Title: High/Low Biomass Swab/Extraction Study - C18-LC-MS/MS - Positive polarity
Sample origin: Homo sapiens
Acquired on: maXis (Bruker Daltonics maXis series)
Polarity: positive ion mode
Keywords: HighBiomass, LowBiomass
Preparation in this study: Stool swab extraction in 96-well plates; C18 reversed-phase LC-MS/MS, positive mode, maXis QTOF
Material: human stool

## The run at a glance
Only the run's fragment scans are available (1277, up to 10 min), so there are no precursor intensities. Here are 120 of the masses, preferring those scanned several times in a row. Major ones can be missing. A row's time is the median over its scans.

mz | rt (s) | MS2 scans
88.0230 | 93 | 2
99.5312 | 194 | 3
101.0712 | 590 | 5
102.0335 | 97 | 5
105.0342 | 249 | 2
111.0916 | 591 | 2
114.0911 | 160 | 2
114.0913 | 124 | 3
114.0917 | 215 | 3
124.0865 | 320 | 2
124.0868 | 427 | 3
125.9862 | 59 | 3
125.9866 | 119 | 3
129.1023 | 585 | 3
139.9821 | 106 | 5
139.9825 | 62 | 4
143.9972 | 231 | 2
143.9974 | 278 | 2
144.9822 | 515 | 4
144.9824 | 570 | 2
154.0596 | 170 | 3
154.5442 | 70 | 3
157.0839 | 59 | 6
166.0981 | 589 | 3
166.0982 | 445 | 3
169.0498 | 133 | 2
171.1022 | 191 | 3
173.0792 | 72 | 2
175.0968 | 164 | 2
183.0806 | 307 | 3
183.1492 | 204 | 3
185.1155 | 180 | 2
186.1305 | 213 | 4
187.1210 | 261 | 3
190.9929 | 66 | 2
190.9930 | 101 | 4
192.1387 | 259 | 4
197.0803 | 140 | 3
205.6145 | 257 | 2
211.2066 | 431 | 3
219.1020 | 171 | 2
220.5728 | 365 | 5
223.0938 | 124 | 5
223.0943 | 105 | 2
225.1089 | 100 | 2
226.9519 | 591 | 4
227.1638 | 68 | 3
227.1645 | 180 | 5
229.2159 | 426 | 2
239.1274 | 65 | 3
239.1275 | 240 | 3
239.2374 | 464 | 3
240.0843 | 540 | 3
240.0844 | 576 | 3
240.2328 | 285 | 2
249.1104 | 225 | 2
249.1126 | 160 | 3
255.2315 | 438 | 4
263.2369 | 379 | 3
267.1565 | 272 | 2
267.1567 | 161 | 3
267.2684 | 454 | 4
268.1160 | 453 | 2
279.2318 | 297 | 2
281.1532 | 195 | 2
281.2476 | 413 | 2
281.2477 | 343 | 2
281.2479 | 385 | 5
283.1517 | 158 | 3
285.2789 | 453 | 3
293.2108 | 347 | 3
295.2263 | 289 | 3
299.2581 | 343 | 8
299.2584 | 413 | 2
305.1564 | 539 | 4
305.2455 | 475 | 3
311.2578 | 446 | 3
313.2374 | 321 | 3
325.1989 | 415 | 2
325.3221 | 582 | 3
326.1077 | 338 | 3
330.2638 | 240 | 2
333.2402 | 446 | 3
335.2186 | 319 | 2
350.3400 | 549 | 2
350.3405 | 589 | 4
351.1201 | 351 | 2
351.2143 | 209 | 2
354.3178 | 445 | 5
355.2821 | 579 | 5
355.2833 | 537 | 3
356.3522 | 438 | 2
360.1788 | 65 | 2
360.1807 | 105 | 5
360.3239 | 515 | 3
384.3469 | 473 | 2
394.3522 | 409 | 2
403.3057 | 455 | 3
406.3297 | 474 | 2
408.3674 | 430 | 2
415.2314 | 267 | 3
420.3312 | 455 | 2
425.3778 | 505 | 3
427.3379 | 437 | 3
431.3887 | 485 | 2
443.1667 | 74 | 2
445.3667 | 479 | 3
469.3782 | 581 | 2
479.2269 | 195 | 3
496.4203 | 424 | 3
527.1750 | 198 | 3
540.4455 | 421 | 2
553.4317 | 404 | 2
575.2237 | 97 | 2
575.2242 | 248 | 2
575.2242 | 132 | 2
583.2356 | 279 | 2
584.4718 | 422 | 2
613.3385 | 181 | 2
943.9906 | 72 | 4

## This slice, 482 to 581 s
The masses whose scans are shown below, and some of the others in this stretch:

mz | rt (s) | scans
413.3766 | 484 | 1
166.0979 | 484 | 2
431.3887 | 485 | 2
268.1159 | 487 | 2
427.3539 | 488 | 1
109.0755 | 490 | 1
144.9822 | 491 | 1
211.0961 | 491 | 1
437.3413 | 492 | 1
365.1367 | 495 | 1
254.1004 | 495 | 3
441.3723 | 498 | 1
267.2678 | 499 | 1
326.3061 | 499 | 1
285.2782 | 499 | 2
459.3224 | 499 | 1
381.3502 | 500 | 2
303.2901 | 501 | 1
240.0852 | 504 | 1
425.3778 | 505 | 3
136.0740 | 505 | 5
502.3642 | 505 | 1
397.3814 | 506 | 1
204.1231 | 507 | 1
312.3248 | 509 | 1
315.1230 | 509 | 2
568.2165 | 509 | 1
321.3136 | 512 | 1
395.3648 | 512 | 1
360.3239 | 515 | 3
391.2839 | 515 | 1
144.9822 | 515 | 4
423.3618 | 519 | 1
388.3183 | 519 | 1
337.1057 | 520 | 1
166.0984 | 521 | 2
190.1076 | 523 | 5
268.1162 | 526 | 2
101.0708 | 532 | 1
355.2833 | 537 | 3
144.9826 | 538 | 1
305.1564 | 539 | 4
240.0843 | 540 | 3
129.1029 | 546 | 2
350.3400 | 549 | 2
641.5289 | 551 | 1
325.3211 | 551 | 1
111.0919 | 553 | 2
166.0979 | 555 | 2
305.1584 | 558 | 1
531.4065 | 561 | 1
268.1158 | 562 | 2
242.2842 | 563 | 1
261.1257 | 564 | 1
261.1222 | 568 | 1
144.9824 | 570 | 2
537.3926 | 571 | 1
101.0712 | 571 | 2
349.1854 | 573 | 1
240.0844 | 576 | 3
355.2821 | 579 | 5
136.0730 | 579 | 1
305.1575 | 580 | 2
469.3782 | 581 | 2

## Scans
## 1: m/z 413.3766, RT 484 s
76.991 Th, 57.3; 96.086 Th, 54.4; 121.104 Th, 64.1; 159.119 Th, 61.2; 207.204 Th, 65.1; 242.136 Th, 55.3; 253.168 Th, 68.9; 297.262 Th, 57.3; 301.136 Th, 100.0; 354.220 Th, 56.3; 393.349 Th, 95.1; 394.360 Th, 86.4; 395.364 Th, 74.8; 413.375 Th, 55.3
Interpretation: The ion is C29H49O+. A better scan would help confirm this. Much of the strong signal is not assigned to this ion.

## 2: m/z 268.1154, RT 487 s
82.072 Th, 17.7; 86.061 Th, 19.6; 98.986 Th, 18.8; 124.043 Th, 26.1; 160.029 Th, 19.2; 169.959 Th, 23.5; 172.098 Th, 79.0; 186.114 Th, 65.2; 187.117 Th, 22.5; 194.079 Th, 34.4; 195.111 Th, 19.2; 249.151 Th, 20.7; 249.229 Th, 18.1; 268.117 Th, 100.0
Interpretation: Low-mass fragments fit 86.061 C4H8NO+.

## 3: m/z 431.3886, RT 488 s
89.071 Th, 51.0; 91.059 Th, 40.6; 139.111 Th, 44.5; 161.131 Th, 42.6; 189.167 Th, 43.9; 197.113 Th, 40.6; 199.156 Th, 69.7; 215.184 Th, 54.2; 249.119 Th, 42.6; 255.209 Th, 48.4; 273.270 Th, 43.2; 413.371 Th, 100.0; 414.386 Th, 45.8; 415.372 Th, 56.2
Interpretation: Ion formula probably C29H51O2+. A better scan would help confirm this. Much of the strong signal is not assigned to this ion.

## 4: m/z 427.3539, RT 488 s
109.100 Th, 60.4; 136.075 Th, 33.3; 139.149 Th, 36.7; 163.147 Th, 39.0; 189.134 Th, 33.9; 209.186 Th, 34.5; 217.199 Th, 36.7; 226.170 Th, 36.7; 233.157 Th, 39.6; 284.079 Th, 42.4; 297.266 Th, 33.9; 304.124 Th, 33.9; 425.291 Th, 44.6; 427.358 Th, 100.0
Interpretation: Ion formula probably C29H47O2+. A better scan would help confirm this. Much of the strong signal is not assigned to this ion.

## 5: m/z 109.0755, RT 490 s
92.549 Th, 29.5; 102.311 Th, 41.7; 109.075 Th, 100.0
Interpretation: Ion formula probably C6H9N2+. May be an in-source fragment.

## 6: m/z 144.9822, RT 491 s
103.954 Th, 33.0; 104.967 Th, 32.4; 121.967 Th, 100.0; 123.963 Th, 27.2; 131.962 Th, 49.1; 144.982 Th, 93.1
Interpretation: Probably not a sample metabolite as such: iron adduct ion, FeC3H7NO2+. A better scan would help confirm this.

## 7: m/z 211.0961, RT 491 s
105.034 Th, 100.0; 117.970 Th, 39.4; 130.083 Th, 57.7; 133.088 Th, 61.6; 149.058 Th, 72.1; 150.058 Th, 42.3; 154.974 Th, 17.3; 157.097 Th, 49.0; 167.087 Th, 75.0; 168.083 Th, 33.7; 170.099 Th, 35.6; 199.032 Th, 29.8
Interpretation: Ion formula probably C11H15O4+. This spectrum alone may not be enough to confirm it. Much of the strong signal is not assigned to this ion.

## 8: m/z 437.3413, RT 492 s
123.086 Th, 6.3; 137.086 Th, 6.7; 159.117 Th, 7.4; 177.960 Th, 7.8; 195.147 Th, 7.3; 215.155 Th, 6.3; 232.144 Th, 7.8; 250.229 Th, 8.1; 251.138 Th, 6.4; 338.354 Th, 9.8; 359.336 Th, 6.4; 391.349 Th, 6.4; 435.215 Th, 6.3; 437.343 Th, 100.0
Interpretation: Ion formula probably C30H45O2+. A better scan would help confirm this.

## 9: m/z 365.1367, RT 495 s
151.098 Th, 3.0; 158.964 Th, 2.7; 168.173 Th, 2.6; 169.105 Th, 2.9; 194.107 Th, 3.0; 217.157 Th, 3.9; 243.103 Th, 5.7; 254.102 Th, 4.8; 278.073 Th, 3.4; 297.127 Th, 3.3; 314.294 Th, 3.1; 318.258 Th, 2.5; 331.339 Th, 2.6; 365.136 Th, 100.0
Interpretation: Ion formula probably C20H22NaO5+. Another ion of the same compound would help confirm this.

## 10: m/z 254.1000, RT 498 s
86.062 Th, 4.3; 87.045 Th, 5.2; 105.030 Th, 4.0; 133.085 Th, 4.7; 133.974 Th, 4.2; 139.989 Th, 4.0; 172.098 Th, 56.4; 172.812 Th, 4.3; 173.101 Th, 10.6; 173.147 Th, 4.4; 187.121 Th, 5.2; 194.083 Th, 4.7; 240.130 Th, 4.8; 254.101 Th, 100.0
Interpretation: Ion formula probably C10H17NNaO5+.
Possible structures for C10H17NO5 [M+Na]+ (probability):
2-[acetyl(2-acetyloxyethyl)amino]ethyl acetate, CC(=O)OCCN(CCOC(C)=O)C(C)=O 38%
other 62%
Annotated peaks:
m/z 87.045 C4H7O2+ (loss of C6H10NNaO3)
m/z 105.030 C5H6NaO+ (loss of C5H11NO4)
m/z 133.085 C6H13O3+ (loss of C4H4NNaO2)
m/z 172.098 C8H14NO3+ (loss of C2H3NaO2)
m/z 194.083 C10H12NO3+
m/z 254.101 C10H17NNaO5+ (precursor)

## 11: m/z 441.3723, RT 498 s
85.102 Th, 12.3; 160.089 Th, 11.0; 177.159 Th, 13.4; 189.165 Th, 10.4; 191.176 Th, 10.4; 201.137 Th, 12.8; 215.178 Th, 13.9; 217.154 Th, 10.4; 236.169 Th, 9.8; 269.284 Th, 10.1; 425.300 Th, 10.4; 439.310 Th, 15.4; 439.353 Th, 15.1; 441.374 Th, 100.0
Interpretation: The ion is C30H49O2+. A better scan would help confirm this.

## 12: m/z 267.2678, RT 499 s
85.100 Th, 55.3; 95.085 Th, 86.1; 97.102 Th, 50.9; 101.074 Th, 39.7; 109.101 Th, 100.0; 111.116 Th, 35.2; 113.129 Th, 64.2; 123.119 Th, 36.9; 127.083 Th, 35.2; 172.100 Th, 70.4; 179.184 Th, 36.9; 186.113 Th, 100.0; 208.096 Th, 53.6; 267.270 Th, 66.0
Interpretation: Ion formula probably C18H35O+. Much of the strong signal is not assigned to this ion.

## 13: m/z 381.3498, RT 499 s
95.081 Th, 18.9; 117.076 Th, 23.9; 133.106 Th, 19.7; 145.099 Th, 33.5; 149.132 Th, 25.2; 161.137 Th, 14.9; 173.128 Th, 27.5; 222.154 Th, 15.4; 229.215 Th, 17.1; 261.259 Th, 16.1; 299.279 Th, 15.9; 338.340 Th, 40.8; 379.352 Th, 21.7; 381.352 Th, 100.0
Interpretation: Ion formula probably C28H45+. A better scan would help confirm this. Much of the strong signal is not assigned to this ion.

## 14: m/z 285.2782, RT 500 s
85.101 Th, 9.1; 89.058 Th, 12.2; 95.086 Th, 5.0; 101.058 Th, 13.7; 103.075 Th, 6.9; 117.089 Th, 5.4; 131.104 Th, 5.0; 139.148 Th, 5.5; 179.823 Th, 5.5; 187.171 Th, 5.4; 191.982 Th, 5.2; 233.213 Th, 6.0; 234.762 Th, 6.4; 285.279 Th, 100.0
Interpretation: Ion formula probably C18H37O2+.

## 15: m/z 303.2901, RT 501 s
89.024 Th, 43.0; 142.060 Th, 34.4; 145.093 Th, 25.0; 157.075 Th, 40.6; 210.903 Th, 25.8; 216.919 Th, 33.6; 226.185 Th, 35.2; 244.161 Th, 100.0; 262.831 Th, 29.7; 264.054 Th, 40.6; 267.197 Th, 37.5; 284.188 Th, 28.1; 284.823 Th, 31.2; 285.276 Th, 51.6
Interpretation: Ion formula probably C18H39O3+. Another ion of the same compound would help confirm this. Much of the strong signal is not assigned to this ion.

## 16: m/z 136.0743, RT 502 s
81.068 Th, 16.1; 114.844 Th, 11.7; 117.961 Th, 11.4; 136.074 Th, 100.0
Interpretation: Ion formula probably C6H11NNaO+. Another ion of the same compound would help confirm this.

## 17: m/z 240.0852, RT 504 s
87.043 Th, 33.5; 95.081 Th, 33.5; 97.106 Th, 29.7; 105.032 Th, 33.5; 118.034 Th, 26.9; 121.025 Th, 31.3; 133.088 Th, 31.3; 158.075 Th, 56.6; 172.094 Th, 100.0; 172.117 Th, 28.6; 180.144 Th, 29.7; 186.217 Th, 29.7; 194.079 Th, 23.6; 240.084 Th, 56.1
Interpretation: Losses from the precursor: CH2O2 to 194.079. Low-mass fragments fit 87.043 C4H7O2+.

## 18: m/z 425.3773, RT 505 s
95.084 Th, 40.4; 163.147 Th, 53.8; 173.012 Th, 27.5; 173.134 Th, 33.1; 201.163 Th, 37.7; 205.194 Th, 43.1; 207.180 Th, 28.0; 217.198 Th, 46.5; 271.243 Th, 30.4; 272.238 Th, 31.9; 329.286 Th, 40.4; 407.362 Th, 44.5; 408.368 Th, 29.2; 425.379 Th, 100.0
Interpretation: Ion formula probably C30H49O+.

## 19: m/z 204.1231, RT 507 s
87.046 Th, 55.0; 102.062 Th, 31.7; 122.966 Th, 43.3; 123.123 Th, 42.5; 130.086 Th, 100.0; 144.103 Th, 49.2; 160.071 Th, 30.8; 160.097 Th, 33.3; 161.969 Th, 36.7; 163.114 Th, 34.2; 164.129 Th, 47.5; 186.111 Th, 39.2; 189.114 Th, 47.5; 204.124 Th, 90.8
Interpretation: Ion formula probably C9H18NO4+. This spectrum alone may not be enough to confirm it.

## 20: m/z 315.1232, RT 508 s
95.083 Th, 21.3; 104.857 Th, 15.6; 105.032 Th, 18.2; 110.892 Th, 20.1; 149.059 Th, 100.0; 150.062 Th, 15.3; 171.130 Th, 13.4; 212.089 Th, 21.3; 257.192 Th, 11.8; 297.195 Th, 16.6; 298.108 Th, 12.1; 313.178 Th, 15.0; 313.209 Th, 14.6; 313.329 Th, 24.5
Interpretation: Tentatively Diethylene glycol dibenzoate, O=C(OCCOCCOC(=O)c1ccccc1)c1ccccc1 (C18H18O5, [M+H]+). Much of the strong signal is not assigned to this ion.

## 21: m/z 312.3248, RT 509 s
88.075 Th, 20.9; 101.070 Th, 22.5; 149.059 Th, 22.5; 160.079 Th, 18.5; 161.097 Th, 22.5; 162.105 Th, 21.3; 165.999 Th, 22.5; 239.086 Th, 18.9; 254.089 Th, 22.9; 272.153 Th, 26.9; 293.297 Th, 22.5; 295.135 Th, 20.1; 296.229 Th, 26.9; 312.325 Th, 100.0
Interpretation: Low-mass fragments fit 101.070 C4H9N2O+, 88.075 C4H10NO+.

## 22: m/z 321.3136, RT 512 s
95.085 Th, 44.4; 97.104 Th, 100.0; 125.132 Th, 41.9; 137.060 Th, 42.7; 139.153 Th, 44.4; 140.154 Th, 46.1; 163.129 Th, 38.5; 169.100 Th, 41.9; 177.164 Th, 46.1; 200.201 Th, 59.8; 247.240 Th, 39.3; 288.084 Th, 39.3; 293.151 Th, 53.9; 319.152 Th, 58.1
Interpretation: Low-mass fragments fit 125.132 C9H17+.

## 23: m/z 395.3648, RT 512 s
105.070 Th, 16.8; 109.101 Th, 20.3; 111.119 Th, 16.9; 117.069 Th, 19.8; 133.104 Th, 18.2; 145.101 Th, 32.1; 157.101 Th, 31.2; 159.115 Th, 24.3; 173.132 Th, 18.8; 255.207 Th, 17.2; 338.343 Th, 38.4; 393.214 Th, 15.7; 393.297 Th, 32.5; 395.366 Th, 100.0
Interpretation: Ion formula probably C29H47+. A better scan would help confirm this.

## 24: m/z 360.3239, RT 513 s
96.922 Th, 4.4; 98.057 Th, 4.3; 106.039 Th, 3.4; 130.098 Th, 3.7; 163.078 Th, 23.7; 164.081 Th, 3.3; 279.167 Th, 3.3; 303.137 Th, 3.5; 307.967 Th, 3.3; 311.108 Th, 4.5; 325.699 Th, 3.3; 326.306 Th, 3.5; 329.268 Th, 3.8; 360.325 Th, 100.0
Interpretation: The ion is C22H43NNaO+. Another ion of the same compound would help confirm this.

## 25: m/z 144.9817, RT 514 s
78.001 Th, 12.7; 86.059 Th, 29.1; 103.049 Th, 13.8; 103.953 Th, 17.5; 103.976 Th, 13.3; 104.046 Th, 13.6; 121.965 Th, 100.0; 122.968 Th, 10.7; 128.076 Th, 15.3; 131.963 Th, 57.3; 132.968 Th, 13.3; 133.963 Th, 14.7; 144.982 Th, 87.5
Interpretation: Reads as inorganic or metal-containing ion.

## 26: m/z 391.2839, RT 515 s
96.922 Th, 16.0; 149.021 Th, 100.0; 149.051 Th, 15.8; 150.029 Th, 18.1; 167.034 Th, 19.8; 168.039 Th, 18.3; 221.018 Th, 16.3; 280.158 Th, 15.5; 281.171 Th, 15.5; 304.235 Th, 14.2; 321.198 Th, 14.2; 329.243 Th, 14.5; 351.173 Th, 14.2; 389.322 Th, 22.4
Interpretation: Ion formula probably C24H39O4+. Much of the strong signal is not assigned to this ion.

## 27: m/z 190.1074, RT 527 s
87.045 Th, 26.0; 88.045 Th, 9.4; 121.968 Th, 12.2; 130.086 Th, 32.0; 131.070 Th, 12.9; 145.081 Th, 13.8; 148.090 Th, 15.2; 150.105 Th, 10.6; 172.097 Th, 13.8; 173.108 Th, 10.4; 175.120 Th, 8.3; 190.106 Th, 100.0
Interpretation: The ion is C8H16NO4+.
Annotated peaks:
m/z 87.045 C4H7O2+ (loss of C4H9NO2)
m/z 130.086 C6H12NO2+ (loss of C2H4O2)
m/z 131.070 C6H11O3+ (loss of C2H5NO)
m/z 172.097 C8H14NO3+ (loss of H2O)
m/z 190.106 C8H16NO4+ (precursor)

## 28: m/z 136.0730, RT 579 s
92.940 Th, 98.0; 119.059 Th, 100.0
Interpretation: Ion formula probably C6H11NNaO+. Another ion of the same compound would help confirm this.

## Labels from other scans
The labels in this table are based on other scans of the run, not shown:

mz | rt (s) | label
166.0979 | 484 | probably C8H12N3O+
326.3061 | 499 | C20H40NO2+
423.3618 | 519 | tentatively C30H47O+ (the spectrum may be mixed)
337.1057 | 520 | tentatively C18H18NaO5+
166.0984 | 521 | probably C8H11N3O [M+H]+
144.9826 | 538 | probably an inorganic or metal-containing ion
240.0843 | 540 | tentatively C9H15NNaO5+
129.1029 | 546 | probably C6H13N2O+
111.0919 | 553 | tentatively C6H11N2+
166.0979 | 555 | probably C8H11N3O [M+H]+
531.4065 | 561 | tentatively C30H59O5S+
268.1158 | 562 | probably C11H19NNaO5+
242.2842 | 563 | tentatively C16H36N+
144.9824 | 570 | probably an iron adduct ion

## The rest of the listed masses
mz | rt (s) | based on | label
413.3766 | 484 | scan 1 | probably C29H49O+ (the spectrum may be mixed)
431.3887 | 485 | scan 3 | tentatively C29H51O2+ (the spectrum may be mixed)
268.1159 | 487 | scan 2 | unknown
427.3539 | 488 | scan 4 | tentatively C29H47O2+ (the spectrum may be mixed)
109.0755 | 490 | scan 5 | tentatively C6H9N2+
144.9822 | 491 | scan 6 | probably an iron adduct ion
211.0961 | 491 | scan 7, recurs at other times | tentatively C11H15O4+ (the spectrum may be mixed) (perhaps background, or a peak's tail)
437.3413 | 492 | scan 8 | tentatively C30H45O2+
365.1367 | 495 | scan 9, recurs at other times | tentatively C20H22NaO5+ (perhaps background, or a peak's tail)
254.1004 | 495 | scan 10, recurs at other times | tentatively C10H17NNaO5+ (perhaps background, or a peak's tail)
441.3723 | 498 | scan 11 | probably C30H49O2+
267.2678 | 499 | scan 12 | tentatively C18H35O+ (the spectrum may be mixed)
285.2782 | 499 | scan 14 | tentatively C18H37O2+
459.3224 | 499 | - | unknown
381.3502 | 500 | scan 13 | tentatively C28H45+ (the spectrum may be mixed)
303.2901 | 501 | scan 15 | tentatively C18H39O3+ (the spectrum may be mixed)
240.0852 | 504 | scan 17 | unknown
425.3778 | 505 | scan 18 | tentatively C30H49O+
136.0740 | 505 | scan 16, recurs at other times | tentatively C6H11NNaO+ (perhaps background, or a peak's tail)
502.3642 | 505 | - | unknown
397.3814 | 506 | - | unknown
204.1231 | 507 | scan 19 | tentatively C9H18NO4+
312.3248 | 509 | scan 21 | unknown
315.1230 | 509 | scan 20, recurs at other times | tentatively Diethylene glycol dibenzoate, C18H18O5 [M+H]+ (the spectrum may be mixed), usually a lab contaminant (perhaps background, or a peak's tail)
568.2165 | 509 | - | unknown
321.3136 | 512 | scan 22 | unknown
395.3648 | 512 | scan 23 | tentatively C29H47+
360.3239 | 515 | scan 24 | probably C22H43NNaO+
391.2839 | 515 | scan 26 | tentatively C24H39O4+ (the spectrum may be mixed)
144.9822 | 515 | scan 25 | probably an inorganic or metal-containing ion
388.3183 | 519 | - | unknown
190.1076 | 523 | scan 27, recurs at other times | C8H16NO4+ (perhaps background, or a peak's tail)
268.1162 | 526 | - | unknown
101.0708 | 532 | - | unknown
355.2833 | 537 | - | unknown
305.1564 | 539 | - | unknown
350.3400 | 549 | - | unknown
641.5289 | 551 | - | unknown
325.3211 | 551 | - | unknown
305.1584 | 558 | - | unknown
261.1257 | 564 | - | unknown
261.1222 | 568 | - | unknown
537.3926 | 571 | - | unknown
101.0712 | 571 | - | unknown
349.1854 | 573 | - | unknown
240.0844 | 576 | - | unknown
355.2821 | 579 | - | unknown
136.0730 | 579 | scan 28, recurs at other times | tentatively C6H11NNaO+ (perhaps background, or a peak's tail)
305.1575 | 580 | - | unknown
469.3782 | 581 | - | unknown